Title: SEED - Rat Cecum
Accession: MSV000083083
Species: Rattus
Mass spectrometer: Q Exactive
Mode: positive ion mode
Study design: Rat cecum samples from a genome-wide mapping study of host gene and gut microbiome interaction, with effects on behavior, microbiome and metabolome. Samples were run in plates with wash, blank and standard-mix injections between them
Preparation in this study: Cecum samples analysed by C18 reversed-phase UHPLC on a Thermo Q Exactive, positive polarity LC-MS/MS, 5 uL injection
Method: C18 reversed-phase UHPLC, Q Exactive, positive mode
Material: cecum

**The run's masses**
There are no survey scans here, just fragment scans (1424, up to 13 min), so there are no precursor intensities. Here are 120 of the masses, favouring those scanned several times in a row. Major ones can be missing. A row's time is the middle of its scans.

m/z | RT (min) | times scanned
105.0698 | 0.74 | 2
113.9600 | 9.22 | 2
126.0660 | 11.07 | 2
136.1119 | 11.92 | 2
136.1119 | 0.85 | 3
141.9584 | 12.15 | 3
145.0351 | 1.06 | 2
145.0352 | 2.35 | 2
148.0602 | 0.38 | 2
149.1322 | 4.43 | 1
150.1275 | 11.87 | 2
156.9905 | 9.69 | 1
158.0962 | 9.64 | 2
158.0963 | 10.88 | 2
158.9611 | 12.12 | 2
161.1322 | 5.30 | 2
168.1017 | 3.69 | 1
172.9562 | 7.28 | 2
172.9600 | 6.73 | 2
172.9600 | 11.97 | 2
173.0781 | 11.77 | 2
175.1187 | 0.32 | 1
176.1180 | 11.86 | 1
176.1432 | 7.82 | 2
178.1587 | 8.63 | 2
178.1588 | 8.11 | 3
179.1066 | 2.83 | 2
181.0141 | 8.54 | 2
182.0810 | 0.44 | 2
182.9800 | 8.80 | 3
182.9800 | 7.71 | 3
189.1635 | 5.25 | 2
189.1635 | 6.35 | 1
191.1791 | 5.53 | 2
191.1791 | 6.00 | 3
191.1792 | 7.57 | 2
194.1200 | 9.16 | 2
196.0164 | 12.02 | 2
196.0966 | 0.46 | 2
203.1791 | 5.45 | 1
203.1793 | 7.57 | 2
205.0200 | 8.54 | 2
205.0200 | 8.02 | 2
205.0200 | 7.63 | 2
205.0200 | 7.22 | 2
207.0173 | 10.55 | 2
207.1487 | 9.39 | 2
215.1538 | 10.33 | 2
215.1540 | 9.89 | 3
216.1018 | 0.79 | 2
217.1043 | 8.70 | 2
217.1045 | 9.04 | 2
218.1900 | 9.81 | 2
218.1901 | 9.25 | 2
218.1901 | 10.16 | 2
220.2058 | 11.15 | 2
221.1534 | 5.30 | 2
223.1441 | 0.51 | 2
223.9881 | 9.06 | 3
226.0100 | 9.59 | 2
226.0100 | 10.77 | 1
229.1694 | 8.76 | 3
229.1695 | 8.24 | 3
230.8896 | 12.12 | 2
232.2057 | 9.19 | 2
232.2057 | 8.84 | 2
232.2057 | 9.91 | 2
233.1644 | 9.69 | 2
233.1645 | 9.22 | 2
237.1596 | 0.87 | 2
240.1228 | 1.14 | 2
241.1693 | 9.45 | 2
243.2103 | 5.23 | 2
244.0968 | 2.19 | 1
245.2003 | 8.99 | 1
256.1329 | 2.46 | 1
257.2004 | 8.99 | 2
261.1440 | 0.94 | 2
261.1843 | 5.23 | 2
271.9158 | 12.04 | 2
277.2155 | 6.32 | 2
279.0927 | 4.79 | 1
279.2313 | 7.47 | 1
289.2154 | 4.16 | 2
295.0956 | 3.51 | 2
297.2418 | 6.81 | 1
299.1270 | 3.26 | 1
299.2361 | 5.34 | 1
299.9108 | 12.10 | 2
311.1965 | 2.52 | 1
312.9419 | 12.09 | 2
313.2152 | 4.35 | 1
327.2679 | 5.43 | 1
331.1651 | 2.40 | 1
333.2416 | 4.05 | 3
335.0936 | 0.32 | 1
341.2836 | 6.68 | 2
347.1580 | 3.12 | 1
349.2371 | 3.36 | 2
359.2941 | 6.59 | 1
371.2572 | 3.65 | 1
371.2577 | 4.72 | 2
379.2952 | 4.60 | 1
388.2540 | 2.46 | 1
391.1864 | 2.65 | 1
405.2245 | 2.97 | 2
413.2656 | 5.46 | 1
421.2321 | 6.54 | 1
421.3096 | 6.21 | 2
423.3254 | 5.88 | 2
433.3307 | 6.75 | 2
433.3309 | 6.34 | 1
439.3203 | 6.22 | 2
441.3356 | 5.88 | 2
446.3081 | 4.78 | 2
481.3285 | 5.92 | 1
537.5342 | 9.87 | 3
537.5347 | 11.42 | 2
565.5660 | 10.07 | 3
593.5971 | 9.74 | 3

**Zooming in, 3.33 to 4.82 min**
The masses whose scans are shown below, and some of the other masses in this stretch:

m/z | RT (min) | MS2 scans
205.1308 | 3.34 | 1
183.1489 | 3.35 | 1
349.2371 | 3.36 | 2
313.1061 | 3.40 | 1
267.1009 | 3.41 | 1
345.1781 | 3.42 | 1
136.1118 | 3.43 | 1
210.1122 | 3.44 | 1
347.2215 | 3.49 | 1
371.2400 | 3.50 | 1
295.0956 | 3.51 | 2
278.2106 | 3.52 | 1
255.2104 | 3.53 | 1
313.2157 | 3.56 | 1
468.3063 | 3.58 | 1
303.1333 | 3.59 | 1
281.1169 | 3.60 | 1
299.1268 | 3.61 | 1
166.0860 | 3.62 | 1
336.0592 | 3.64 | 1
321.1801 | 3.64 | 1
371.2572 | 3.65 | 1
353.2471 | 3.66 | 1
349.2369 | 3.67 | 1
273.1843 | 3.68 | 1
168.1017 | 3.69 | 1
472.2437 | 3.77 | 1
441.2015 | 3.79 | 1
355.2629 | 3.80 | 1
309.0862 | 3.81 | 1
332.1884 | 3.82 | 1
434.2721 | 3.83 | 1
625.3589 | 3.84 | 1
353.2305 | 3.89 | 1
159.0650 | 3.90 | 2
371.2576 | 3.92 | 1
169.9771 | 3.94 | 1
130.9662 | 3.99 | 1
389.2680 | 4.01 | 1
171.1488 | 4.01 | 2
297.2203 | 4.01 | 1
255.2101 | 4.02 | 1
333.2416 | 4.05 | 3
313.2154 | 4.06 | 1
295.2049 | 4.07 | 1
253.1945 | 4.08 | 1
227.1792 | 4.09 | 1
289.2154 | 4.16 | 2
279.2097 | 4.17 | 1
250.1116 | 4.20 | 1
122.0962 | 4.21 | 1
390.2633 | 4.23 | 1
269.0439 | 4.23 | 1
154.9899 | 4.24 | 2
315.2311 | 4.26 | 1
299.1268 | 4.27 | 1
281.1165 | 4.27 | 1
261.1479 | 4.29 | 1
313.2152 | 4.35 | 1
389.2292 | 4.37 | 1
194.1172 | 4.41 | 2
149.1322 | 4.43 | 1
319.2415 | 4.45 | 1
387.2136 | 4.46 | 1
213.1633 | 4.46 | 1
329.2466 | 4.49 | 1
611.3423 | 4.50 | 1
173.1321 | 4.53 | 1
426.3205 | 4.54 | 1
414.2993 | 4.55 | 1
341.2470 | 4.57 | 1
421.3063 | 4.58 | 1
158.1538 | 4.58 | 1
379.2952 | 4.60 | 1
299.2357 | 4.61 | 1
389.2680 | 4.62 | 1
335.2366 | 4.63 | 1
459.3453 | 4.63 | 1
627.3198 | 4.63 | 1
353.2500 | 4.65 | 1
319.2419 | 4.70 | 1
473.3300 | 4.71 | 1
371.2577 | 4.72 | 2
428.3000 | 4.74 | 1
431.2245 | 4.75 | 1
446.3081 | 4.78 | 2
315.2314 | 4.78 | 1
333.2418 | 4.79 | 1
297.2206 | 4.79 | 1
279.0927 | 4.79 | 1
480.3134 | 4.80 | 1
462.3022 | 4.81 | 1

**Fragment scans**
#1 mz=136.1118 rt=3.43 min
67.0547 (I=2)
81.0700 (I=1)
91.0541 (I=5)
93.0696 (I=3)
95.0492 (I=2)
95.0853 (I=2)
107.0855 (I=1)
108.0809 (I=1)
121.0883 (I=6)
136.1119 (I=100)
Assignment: Ion formula C9H14N+; adduct and structure open.
Fragment ions:
- 67.0547 = C5H7+ (loss of C4H7N)
- 81.0700 = C6H9+ (loss of C3H5N)
- 91.0541 = C7H7+ (loss of C2H7N)
- 93.0696 = C7H9+ (loss of C2H5N)
- 95.0853 = C7H11+ (loss of C2H3N)
- 107.0855 = C8H11+ (loss of CH3N)
- 108.0809 = C7H10N+ (loss of C2H4)
- 121.0883 = C8H11N+•
- 136.1119 = precursor

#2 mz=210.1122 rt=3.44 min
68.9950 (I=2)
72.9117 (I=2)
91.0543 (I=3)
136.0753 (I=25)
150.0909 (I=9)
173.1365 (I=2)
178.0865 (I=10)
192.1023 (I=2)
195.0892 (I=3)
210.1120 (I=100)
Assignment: C11H16NO3+; most likely C11H15NO3 as [M+H]+. No structure assigned.
Fragment ions:
- 91.0543 = C7H7+
- 136.0753 = C8H10NO+ (loss of C3H6O2)
- 150.0909 = C9H12NO+ (loss of C2H4O2)
- 178.0865 = C10H12NO2+ (loss of CH4O)
- 192.1023 = C11H14NO2+ (loss of H2O)
- 195.0892 = C10H13NO3+•
- 210.1120 = precursor

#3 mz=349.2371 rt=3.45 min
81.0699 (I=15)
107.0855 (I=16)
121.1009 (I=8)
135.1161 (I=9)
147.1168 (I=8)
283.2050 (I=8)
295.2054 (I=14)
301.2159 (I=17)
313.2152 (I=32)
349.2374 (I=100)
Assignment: C21H33O4+; most likely C21H32O4 as [M+H]+. No structure assigned.
Chance of each structure for C21H32O4 [M+H]+:
- Alfadolone, CC12CC(=O)C3C(CCC4CC(O)CCC43C)C1CCC2C(=O)CO: 0.35
- CC1(O)CCC2C(CCC3C2C(=O)CC2(C)C(C(=O)CO)CCC32)C1: 0.13
- CC(=O)C1(O)CCC2C3CCC4CC(O)CCC4(C)C3C(=O)CC21C: 0.12
- CC(=O)C1CCC2C3CCC4CC(O)C(O)CC4(C)C3C(=O)CC12C: 0.08
- CC(=O)C1CCC2C1(C)CCC1C23CCC2(O)CC(O)CCC12CO3: 0.07
- not listed: 0.25
Fragment ions:
- 81.0699 = C6H9+
- 107.0855 = C8H11+
- 121.1009 = C9H13+
- 135.1161 = C10H15+
- 147.1168 = C11H15+
- 283.2050 = C20H27O+
- 295.2054 = C21H27O+ (loss of 3 H2O)
- 301.2159 = C20H29O2+ (loss of CH4O2)
- 313.2152 = C21H29O2+ (loss of 2 H2O)
- 349.2374 = precursor

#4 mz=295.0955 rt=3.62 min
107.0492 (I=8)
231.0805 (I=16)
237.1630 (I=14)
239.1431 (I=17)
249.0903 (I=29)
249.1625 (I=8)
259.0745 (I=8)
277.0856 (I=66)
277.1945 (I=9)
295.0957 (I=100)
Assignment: Ion formula C18H15O4+; adduct and structure open.
Chance of each structure for C18H14O4 [M+H]+:
- 3,6-diphenylbenzene-1,2,4,5-tetrol, Oc1c(O)c(-c2ccccc2)c(O)c(O)c1-c1ccccc1: 0.11
- not listed: 0.89
Fragment ions:
- 107.0492 = C7H7O+
- 231.0805 = C17H11O+ (loss of CH2O2 + H2O)
- 249.0903 = C17H13O2+ (loss of CH2O2)
- 259.0745 = C18H11O2+ (loss of 2 H2O)
- 277.0856 = C18H13O3+ (loss of H2O)
- 295.0957 = precursor

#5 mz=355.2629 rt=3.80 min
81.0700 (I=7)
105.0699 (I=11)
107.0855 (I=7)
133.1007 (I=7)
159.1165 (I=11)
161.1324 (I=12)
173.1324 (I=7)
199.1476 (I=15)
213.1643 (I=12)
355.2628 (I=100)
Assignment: Ion formula C24H35O2+; adduct and structure open.
Chance of each structure for C24H38O4 [M+H-2H2O]+:
- Apocholic acid, CC(CCC(=O)O)C1CCC2=C3CCC4CC(O)CCC4(C)C3CC(O)C21C: 0.07
- 3a,7k-chenodeoxy-cholic-acid, CC(CCC(=O)O)C1CCC2C3C(=O)CC4CC(O)CCC4(C)C3CCC12C: 0.04
- not listed: 0.89
Fragment ions:
- 81.0700 = C6H9+
- 105.0699 = C8H9+
- 107.0855 = C8H11+
- 133.1007 = C10H13+
- 159.1165 = C12H15+
- 161.1324 = C12H17+
- 173.1324 = C13H17+
- 199.1476 = C15H19+
- 213.1643 = C16H21+
- 355.2628 = precursor

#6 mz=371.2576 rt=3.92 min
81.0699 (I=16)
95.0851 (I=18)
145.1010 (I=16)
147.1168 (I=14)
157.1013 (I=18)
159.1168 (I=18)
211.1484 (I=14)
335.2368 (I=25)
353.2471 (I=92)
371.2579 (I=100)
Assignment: Ion formula C24H35O3+; adduct and structure open. Class: Steroids and steroid derivatives.
Fragment ions:
- 81.0699 = C6H9+
- 95.0851 = C7H11+
- 145.1010 = C11H13+
- 147.1168 = C11H15+
- 157.1013 = C12H13+
- 159.1168 = C12H15+
- 211.1484 = C16H19+
- 335.2368 = C24H31O+ (loss of 2 H2O)
- 353.2471 = C24H33O2+ (loss of H2O)
- 371.2579 = precursor

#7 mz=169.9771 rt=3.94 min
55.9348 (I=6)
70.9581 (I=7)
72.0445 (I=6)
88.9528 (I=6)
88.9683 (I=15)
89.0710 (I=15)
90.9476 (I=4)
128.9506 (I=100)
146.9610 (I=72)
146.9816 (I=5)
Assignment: Reads as inorganic or metal-containing ion.

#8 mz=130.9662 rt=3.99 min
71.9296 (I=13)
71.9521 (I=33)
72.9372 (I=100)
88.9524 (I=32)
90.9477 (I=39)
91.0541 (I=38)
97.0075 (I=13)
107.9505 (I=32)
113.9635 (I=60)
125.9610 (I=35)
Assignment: Reads as inorganic or metal-containing ion.

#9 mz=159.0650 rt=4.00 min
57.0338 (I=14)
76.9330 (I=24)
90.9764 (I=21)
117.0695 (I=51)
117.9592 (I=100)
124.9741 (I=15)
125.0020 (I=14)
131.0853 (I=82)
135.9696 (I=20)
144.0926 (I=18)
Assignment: Ion formula probably C7H11O4+. A better scan would help confirm this.

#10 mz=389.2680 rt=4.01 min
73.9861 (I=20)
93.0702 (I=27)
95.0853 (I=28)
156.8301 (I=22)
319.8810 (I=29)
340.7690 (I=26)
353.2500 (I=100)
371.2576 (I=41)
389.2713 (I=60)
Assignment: C24H37O4+; most likely C24H36O4 as [M+H]+. No structure assigned.

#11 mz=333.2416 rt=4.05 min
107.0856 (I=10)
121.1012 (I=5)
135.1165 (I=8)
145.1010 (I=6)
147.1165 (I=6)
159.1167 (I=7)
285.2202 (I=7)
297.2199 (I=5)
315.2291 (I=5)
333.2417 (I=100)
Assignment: C21H33O3+; most likely C21H32O3 as [M+H]+. No structure assigned. Class: Steroids and steroid derivatives.
Chance of each structure for C21H32O3 [M+H]+:
- 5beta-dihydrodeoxycorticosterone, CC12CCC(=O)CC1CCC1C2CCC2(C)C(C(=O)CO)CCC12: 0.18
- CC1=C2CC(=O)CC(C)C2(CO)C2CCC3(C)C(O)CCC3C2C1: 0.09
- CC12CC(=O)C3C(CCC4CC(O)CCC43C)C1CCC2=CCO: 0.08
- Alfaxalone, CC(=O)C1CCC2C3CCC4CC(O)CCC4(C)C3C(=O)CC12C: 0.08
- CC12CC(=O)C3C(CCC4CC(O)CCC43C)C1CCC2C1CO1 (in silico): 0.04
- not listed: 0.53
Fragment ions:
- 107.0856 = C8H11+
- 121.1012 = C9H13+
- 135.1165 = C10H15+
- 145.1010 = C11H13+
- 147.1165 = C11H15+
- 159.1167 = C12H15+
- 285.2202 = C20H29O+ (loss of CH4O2)
- 297.2199 = C21H29O+ (loss of 2 H2O)
- 333.2417 = precursor

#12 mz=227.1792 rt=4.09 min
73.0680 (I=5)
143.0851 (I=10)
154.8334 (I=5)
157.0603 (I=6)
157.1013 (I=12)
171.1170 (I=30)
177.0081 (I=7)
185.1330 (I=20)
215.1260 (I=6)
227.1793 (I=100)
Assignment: Ion formula C17H23+; adduct and structure open. A better scan would help confirm this.
Fragment ions:
- 143.0851 = C11H11+ (loss of C6H12)
- 157.1013 = C12H13+ (loss of C5H10)
- 171.1170 = C13H15+ (loss of C4H8)
- 185.1330 = C14H17+ (loss of C3H6)
- 227.1793 = precursor

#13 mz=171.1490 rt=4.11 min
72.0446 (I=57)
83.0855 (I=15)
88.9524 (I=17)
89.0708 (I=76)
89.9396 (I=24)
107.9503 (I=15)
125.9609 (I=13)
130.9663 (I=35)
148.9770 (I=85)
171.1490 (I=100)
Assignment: Ion formula probably C9H19N2O+.

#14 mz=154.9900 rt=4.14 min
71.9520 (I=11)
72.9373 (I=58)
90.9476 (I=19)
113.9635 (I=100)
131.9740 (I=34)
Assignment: Reads as inorganic or metal-containing ion.

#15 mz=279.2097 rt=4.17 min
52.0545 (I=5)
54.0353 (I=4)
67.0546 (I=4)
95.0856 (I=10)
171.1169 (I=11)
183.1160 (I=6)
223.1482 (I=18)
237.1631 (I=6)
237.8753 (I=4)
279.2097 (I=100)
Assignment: Ion formula probably C21H27+. A better scan would help confirm this.
Fragment ions:
- 67.0546 = C5H7+
- 95.0856 = C7H11+
- 171.1169 = C13H15+
- 183.1160 = C14H15+ (loss of C7H12)
- 223.1482 = C17H19+ (loss of C4H8)
- 237.1631 = C18H21+ (loss of C3H6)
- 279.2097 = precursor

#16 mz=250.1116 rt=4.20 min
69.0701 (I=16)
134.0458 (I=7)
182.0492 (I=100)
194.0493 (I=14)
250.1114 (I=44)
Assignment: [M+H]+ of C11H15N5S; best candidate, uncertain: N-(3-methylbut-2-enyl)-2-methylsulfanyl-7H-purin-6-amine, CSc1nc(NCC=C(C)C)c2[nH]cnc2n1.
Chance of each structure for C11H15N5S [M+H]+:
- N-(3-methylbut-2-enyl)-2-methylsulfanyl-7H-purin-6-amine, CSc1nc(NCC=C(C)C)c2[nH]cnc2n1: 0.62
- not listed: 0.38
Fragment ions:
- 69.0701 = C5H9+
- 134.0458 = C5H4N5+
- 182.0492 = C6H8N5S+ (loss of C5H8)
- 194.0493 = C7H8N5S+ (loss of C4H8)
- 250.1114 = precursor

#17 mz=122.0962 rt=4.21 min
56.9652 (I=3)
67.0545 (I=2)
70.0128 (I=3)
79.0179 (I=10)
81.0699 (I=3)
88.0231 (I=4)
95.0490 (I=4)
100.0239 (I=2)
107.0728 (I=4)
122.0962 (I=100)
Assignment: C8H12N+; most likely C8H11N as [M+H]+. No structure assigned.

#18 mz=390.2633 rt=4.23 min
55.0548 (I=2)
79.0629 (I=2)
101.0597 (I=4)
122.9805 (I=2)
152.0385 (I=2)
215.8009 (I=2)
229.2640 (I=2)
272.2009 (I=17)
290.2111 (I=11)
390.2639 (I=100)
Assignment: Ion formula C23H36NO4+; adduct and structure open. A better scan would help confirm this.
Fragment ions:
- 55.0548 = C4H7+
- 101.0597 = C5H9O2+
- 272.2009 = C18H26NO+
- 290.2111 = C18H28NO2+
- 390.2639 = precursor

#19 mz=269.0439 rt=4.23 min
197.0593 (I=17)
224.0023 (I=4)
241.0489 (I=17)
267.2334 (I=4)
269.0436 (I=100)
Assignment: C15H9O5+; most likely C15H8O5 as [M+H]+. No structure assigned.
Fragment ions:
- 197.0593 = C13H9O2+ (loss of C2O3)
- 241.0489 = C14H9O4+ (loss of CO)
- 269.0436 = precursor

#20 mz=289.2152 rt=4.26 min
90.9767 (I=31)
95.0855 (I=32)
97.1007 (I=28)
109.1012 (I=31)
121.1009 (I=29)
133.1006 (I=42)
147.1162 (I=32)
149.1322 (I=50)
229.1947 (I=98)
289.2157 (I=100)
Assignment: Ion formula C19H29O2+; adduct and structure open.
Chance of each structure:
- Oxandrolone, CC12COC(=O)CC1CCC1C2CCC2(C)C1CCC2(C)O as [M+H-H2O]+: 0.14
- CC1(C)CCC2=C1CCC1C2CCC2CC(=O)OCC21C as [M+H]+: 0.09
- not listed: 0.77
Fragment ions:
- 95.0855 = C7H11+
- 97.1007 = C7H13+
- 109.1012 = C8H13+
- 121.1009 = C9H13+
- 133.1006 = C10H13+
- 147.1162 = C11H15+
- 149.1322 = C11H17+
- 229.1947 = C17H25+ (loss of C2H4O2)
- 289.2157 = precursor

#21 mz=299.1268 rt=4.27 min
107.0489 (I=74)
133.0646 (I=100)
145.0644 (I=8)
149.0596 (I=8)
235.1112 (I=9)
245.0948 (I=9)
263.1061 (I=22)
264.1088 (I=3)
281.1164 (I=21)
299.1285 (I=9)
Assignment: [M+H]+ of Enterolactone (C18H18O4); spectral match. O=C1OCC(Cc2cccc(O)c2)C1Cc1cccc(O)c1 Regioisomers cannot be ruled out by MS2.
Fragment ions:
- 107.0489 = C7H7O+
- 133.0646 = C9H9O+
- 145.0644 = C10H9O+
- 149.0596 = C9H9O2+
- 235.1112 = C17H15O+ (loss of CH2O2 + H2O)
- 263.1061 = C18H15O2+ (loss of 2 H2O)
- 281.1164 = C18H17O3+ (loss of H2O)
- 299.1285 = precursor

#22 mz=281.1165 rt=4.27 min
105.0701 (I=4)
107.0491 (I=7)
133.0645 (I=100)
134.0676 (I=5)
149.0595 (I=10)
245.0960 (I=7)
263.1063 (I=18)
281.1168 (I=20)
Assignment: Comes out with scan 21, and together they fit one molecule, C18H18O4, as [M+H]+ there and [M+H-H2O]+ here. So this ion is probably C18H17O3+.
Fragment ions:
- 107.0491 = C7H7O+
- 133.0645 = C9H9O+
- 149.0595 = C9H9O2+
- 245.0960 = C18H13O+ (loss of 2 H2O)
- 263.1063 = C18H15O2+ (loss of H2O)
- 281.1168 = precursor

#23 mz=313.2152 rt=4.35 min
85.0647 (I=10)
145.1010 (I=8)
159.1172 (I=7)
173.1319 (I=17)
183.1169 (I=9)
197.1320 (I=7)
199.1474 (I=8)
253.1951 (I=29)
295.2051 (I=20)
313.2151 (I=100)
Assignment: Ion formula C21H29O2+; adduct and structure open.
Fragment ions:
- 85.0647 = C5H9O+
- 145.1010 = C11H13+
- 159.1172 = C12H15+
- 173.1319 = C13H17+
- 183.1169 = C14H15+
- 197.1320 = C15H17+
- 199.1474 = C15H19+
- 253.1951 = C19H25+ (loss of C2H4O2)
- 295.2051 = C21H27O+ (loss of H2O)
- 313.2151 = precursor

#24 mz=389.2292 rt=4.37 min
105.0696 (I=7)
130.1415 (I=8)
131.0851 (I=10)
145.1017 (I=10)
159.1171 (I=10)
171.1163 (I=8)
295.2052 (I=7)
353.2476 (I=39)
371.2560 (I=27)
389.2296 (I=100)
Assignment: C21H34NaO5+; most likely C21H34O5 as [M+Na]+. No structure assigned.

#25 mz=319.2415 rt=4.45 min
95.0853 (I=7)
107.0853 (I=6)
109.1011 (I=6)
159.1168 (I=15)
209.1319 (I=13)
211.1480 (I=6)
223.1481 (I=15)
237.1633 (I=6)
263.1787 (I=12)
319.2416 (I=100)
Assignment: Ion formula probably C24H31+.
Fragment ions:
- 95.0853 = C7H11+
- 107.0853 = C8H11+
- 109.1011 = C8H13+
- 159.1168 = C12H15+
- 209.1319 = C16H17+
- 211.1480 = C16H19+
- 223.1481 = C17H19+ (loss of C7H12)
- 237.1633 = C18H21+ (loss of C6H10)
- 263.1787 = C20H23+ (loss of C4H8)
- 319.2416 = precursor

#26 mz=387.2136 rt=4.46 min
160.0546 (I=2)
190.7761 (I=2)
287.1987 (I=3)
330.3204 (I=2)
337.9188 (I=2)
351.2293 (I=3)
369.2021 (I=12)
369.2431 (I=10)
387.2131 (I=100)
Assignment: C21H32NaO5+; most likely C21H32O5 as [M+Na]+. No structure assigned.

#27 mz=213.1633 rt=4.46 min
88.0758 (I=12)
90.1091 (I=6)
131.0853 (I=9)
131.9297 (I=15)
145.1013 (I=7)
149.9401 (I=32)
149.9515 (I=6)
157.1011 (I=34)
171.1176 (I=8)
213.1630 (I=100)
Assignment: Ion formula C16H21+; adduct and structure open. A better scan would help confirm this.

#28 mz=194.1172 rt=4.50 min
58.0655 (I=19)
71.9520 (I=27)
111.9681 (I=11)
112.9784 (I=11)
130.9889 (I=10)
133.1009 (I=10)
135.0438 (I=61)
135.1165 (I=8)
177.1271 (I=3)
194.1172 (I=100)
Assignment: C11H16NO2+; most likely C11H16NO2 as [M]+. No structure assigned.
Chance of each structure for C11H16NO2 [M]+:
- (4-carboxyphenyl)methyl-trimethylazanium, C[N+](C)(C)Cc1ccc(C(=O)O)cc1: 0.48
- (3-carboxyphenyl)methyl-trimethylazanium, C[N+](C)(C)Cc1cccc(C(=O)O)c1: 0.03
- not listed: 0.49
Fragment ions:
- 58.0655 = C3H8N+
- 133.1009 = C10H13+ (loss of CH3NO2)
- 135.0438 = C8H7O2+ (loss of C3H9N)
- 135.1165 = C10H15+ (loss of CHNO2)
- 194.1172 = precursor

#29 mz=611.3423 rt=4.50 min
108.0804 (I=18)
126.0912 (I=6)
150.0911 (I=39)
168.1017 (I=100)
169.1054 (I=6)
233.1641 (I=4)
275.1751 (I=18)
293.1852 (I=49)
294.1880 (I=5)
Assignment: Ion formula probably C33H47N4O7+. Class: Tetrapyrroles and derivatives. A better scan would help confirm this.
Fragment ions:
- 108.0804 = C7H10N+
- 126.0912 = C7H12NO+
- 150.0911 = C9H12NO+
- 168.1017 = C9H14NO2+
- 275.1751 = C16H23N2O2+
- 293.1852 = C16H25N2O3+

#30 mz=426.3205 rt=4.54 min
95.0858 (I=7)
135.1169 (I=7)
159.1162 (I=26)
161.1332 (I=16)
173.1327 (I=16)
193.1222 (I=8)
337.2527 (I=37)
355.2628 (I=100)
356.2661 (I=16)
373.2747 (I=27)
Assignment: Likely Muricholic acid, CC(CCC(=O)O)C1CCC2C3C(O)C(O)C4CC(O)CCC4(C)C3CCC12C (C24H40O5, [M+NH4]+). Class: Steroids and steroid derivatives.
Chance of each structure for C24H40O5 [M+NH4]+:
- Muricholic acid, CC(CCC(=O)O)C1CCC2C3C(O)C(O)C4CC(O)CCC4(C)C3CCC12C: 0.72
- CC(CCC(=O)O)C1CCC2C3C(O)CC4CC(O)CCC4(C)C3C(O)CC12C: 0.05
- not listed: 0.23
Fragment ions:
- 95.0858 = C7H11+
- 135.1169 = C10H15+
- 159.1162 = C12H15+
- 161.1332 = C12H17+
- 173.1327 = C13H17+
- 193.1222 = C12H17O2+
- 337.2527 = C24H33O+
- 355.2628 = C24H35O2+
- 373.2747 = C24H37O3+ (loss of 2 H2O + NH3)

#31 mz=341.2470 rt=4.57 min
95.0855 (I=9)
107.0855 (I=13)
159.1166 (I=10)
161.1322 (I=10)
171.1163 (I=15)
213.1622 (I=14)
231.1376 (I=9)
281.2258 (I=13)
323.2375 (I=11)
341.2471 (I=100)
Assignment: C23H33O2+; most likely C23H36O4 as [M+H-2H2O]+. No structure assigned.
Chance of each structure for C23H36O4 [M+H-2H2O]+:
- CC(CC(=O)O)C1CCC2C3C=CC4CC(O)CCC4(C)C3CC(O)C12C: 0.08
- CC(CC(=O)O)C1C=CC2C3C(O)CC4CC(O)CCC4(C)C3CCC12C (in silico): 0.03
- not listed: 0.89
Fragment ions:
- 95.0855 = C7H11+
- 107.0855 = C8H11+
- 159.1166 = C12H15+
- 161.1322 = C12H17+
- 171.1163 = C13H15+
- 231.1376 = C15H19O2+
- 281.2258 = C21H29+ (loss of C2H4O2)
- 323.2375 = C23H31O+ (loss of H2O)
- 341.2471 = precursor

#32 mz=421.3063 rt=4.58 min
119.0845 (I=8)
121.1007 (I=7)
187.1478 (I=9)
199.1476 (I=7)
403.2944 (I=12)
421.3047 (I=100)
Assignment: Ion formula probably C24H41N2O4+.
Chance of each structure:
- Edifolone, CC12CCC3C(CC=C4CC5(CCC43CCN)OCCO5)C1CCC21OCCO1 as [M+NH4]+: 0.27
- CNCCCON=C1CCC2(C)C3CCC4(C)C(=O)CCC4C3CC(O)(CO)C2C1 as [M+H]+: 0.04
- not listed: 0.69
Fragment ions:
- 119.0845 = C9H11+
- 121.1007 = C9H13+
- 187.1478 = C14H19+
- 199.1476 = C15H19+
- 403.2944 = C24H39N2O3+ (loss of H2O)
- 421.3047 = precursor

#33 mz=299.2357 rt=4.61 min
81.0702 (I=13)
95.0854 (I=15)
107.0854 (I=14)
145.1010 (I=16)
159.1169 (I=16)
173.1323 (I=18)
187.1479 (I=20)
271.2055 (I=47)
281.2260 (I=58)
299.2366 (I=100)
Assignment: Ion formula C21H31O+; adduct and structure open.
Fragment ions:
- 81.0702 = C6H9+
- 95.0854 = C7H11+
- 107.0854 = C8H11+
- 145.1010 = C11H13+
- 159.1169 = C12H15+
- 173.1323 = C13H17+
- 187.1479 = C14H19+
- 271.2055 = C19H27O+ (loss of C2H4)
- 281.2260 = C21H29+ (loss of H2O)
- 299.2366 = precursor

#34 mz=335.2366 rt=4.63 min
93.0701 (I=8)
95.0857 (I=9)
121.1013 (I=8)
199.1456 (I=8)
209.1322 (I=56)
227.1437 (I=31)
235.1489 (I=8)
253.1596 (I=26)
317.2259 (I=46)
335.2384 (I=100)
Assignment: Ion formula probably C24H31O+. Possibly formed in the source.
Fragment ions:
- 93.0701 = C7H9+
- 95.0857 = C7H11+
- 121.1013 = C9H13+
- 209.1322 = C16H17+
- 227.1437 = C16H19O+
- 235.1489 = C18H19+
- 317.2259 = C24H29+ (loss of H2O)
- 335.2384 = precursor

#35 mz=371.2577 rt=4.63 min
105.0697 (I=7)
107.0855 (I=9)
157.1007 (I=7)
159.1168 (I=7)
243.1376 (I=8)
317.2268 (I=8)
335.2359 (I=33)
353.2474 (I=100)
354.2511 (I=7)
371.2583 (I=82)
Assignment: Level 3: related to the [M+H-H2O]+ ion of 12-Ketolithocholic acid, CC(CCC(=O)O)C1CCC2C3CCC4CC(O)CCC4(C)C3CC(=O)C12C, with -H2 (-2.0157 Da). (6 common, 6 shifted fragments) That gives C24H35O3+. The scaffold is a hypothesis.
Fragment ions:
- 105.0697 = C8H9+
- 107.0855 = C8H11+
- 157.1007 = C12H13+
- 159.1168 = C12H15+
- 317.2268 = C24H29+ (loss of 3 H2O)
- 335.2359 = C24H31O+ (loss of 2 H2O)
- 353.2474 = C24H33O2+ (loss of H2O)
- 371.2583 = precursor

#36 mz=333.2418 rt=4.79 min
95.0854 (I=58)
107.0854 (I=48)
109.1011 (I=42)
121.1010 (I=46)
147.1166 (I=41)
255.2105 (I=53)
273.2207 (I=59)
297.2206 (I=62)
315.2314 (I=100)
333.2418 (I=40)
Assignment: C21H33O3+; most likely C21H32O3 as [M+H]+. No structure assigned.
Chance of each structure for C21H32O3 [M+H]+:
- Alfaxalone, CC(=O)C1CCC2C3CCC4CC(O)CCC4(C)C3C(=O)CC12C: 0.24
- CC(=O)C1CCC2C3CCC4CCC(O)CC4(C)C3C(=O)CC12C: 0.06
- CC(=O)C1CCC2C3CCC4CCCC(O)C4(C)C3C(=O)CC12C: 0.05
- CC(=O)C1CCC2C3CCC4CC(O)C(=O)CC4(C)C3CCC12C: 0.05
- CC(=O)C1CCC2(C)C(CCC3C4CCC(=O)OC4(C)CCC32)C1 (in silico): 0.03
- not listed: 0.57
Fragment ions:
- 95.0854 = C7H11+
- 107.0854 = C8H11+
- 109.1011 = C8H13+
- 121.1010 = C9H13+
- 147.1166 = C11H15+
- 255.2105 = C19H27+ (loss of C2H6O3)
- 273.2207 = C19H29O+ (loss of C2H4O2)
- 297.2206 = C21H29O+ (loss of 2 H2O)
- 315.2314 = C21H31O2+ (loss of H2O)
- 333.2418 = precursor

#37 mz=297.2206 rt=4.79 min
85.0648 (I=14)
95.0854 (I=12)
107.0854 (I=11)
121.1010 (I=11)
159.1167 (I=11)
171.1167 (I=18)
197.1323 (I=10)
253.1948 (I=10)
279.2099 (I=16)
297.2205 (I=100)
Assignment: Elutes with scan 36, and the two masses fit one molecule, C21H32O3, as [M+H]+ there and [M+H-2H2O]+ here. The ion is then C21H29O+.
Fragment ions:
- 85.0648 = C5H9O+
- 95.0854 = C7H11+
- 107.0854 = C8H11+
- 121.1010 = C9H13+
- 159.1167 = C12H15+
- 171.1167 = C13H15+
- 197.1323 = C15H17+
- 253.1948 = C19H25+ (loss of C2H4O)
- 279.2099 = C21H27+ (loss of H2O)
- 297.2205 = precursor

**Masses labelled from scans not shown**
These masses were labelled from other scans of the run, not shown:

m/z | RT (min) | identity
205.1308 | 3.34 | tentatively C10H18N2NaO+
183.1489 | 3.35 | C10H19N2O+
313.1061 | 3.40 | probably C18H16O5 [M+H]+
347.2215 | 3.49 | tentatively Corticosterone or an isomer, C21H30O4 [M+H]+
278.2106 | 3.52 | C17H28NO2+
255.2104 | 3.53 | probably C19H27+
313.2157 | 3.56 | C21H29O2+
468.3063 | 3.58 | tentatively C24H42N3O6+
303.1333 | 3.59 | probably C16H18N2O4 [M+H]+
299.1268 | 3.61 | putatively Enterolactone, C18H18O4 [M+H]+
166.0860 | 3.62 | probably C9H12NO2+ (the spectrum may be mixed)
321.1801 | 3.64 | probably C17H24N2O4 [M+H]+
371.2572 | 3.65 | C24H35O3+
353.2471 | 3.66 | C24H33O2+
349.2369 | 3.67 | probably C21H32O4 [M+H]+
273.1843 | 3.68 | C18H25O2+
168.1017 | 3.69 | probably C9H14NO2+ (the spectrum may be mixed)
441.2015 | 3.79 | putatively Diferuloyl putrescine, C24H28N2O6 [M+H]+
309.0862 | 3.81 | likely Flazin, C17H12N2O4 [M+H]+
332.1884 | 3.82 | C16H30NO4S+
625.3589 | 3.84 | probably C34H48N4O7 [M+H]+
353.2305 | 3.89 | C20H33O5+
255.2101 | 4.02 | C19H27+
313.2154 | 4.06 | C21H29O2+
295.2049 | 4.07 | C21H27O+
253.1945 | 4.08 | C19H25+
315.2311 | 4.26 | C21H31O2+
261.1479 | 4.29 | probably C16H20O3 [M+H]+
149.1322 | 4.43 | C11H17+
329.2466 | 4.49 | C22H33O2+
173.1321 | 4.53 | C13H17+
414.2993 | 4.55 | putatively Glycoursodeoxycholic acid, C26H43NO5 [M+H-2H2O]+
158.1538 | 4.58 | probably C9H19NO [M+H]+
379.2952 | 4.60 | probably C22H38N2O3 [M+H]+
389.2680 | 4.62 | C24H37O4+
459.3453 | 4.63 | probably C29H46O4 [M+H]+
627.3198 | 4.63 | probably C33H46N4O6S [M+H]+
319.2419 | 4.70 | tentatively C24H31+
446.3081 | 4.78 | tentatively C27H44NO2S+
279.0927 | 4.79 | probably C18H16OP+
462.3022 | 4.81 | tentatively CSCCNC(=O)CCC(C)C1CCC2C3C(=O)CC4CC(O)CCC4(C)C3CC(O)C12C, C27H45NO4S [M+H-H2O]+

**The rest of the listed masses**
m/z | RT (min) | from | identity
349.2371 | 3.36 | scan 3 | probably C21H32O4 [M+H]+
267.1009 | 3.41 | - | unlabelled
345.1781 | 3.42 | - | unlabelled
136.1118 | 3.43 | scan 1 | C9H14N+
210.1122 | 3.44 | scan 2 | probably C11H15NO3 [M+H]+
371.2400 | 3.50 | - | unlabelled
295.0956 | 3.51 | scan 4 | C18H15O4+
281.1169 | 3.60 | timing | probably [M+H-H2O]+ of the molecule that gives 299.1268 (putatively Enterolactone)
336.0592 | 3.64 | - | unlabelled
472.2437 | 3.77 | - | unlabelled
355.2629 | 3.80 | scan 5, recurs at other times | C24H35O2+ (perhaps background, or a peak's tail)
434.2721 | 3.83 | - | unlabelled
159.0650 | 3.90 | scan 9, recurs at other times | tentatively C7H11O4+ (perhaps background, or a peak's tail)
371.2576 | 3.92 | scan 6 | C24H35O3+
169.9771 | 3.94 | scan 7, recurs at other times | probably an inorganic or metal-containing ion (perhaps background, or a peak's tail)
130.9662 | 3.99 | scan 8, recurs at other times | probably an inorganic or metal-containing ion (perhaps background, or a peak's tail)
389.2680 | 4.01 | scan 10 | probably C24H36O4 [M+H]+
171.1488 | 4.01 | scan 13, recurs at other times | tentatively C9H19N2O+ (perhaps background, or a peak's tail)
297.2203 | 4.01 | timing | probably [M+H-2H2O]+ of the molecule that gives 333.2416 (C21H32O3)
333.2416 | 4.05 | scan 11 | probably C21H32O3 [M+H]+
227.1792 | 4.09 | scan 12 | probably C17H23+
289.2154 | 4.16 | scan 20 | C19H29O2+
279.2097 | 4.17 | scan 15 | tentatively C21H27+
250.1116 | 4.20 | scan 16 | tentatively N-(3-methylbut-2-enyl)-2-methylsulfanyl-7H-purin-6-amine, C11H15N5S [M+H]+
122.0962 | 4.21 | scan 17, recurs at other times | probably C8H11N [M+H]+ (perhaps background, or a peak's tail)
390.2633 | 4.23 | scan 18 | probably C23H36NO4+
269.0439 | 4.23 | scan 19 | probably C15H8O5 [M+H]+
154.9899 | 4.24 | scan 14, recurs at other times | probably an inorganic or metal-containing ion (perhaps background, or a peak's tail)
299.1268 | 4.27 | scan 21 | putatively Enterolactone, C18H18O4 [M+H]+
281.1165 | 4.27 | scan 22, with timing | probably [M+H-H2O]+ of the molecule that gives 299.1268 (putatively Enterolactone)
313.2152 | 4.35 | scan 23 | C21H29O2+
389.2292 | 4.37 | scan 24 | probably C21H34O5 [M+Na]+
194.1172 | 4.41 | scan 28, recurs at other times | probably C11H16NO2 [M]+ (perhaps background, or a peak's tail)
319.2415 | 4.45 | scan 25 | tentatively C24H31+
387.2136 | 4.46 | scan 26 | probably C21H32O5 [M+Na]+
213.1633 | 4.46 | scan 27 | probably C16H21+
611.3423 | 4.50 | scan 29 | tentatively C33H47N4O7+
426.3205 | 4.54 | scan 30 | likely Muricholic acid, C24H40O5 [M+NH4]+
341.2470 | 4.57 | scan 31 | probably C23H36O4 [M+H-2H2O]+
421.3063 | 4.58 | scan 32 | tentatively C24H41N2O4+
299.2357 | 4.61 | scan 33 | C21H31O+
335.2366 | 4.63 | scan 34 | tentatively C24H31O+
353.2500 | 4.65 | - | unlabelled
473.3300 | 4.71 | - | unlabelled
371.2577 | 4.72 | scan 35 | C24H35O3+
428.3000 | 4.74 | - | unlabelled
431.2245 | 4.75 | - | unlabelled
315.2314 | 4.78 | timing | probably [M+H-H2O]+ of the molecule that gives 333.2418 (C21H32O3)
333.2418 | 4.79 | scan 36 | probably C21H32O3 [M+H]+
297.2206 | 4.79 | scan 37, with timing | probably [M+H-2H2O]+ of the molecule that gives 333.2418 (C21H32O3)
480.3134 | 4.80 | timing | probably [M+H]+ of the molecule that gives 462.3022 (C27H45NO4S)

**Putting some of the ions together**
- At 3.61 min, 2 masses probably come from one molecule, putatively Enterolactone (C18H18O4): 299.1268 [M+H]+ and 281.1169 [M+H-H2O]+.
- At 4.05 min, 2 masses probably come from one molecule, C21H32O3: 333.2416 [M+H]+ and 297.2203 [M+H-2H2O]+.
- At 4.27 min, 2 masses probably come from one molecule, putatively Enterolactone (C18H18O4): 299.1268 [M+H]+ and 281.1165 [M+H-H2O]+.
- At 4.79 min, 3 masses probably come from one molecule, C21H32O3: 333.2418 [M+H]+, 315.2314 [M+H-H2O]+ and 297.2206 [M+H-2H2O]+.
- At 4.81 min, 2 masses probably come from one molecule, tentatively CSCCNC(=O)CCC(C)C1CCC2C3C(=O)CC4CC(O)CCC4(C)C3CC(O)C12C (C27H45NO4S): 462.3022 [M+H-H2O]+ and 480.3134 [M+H]+.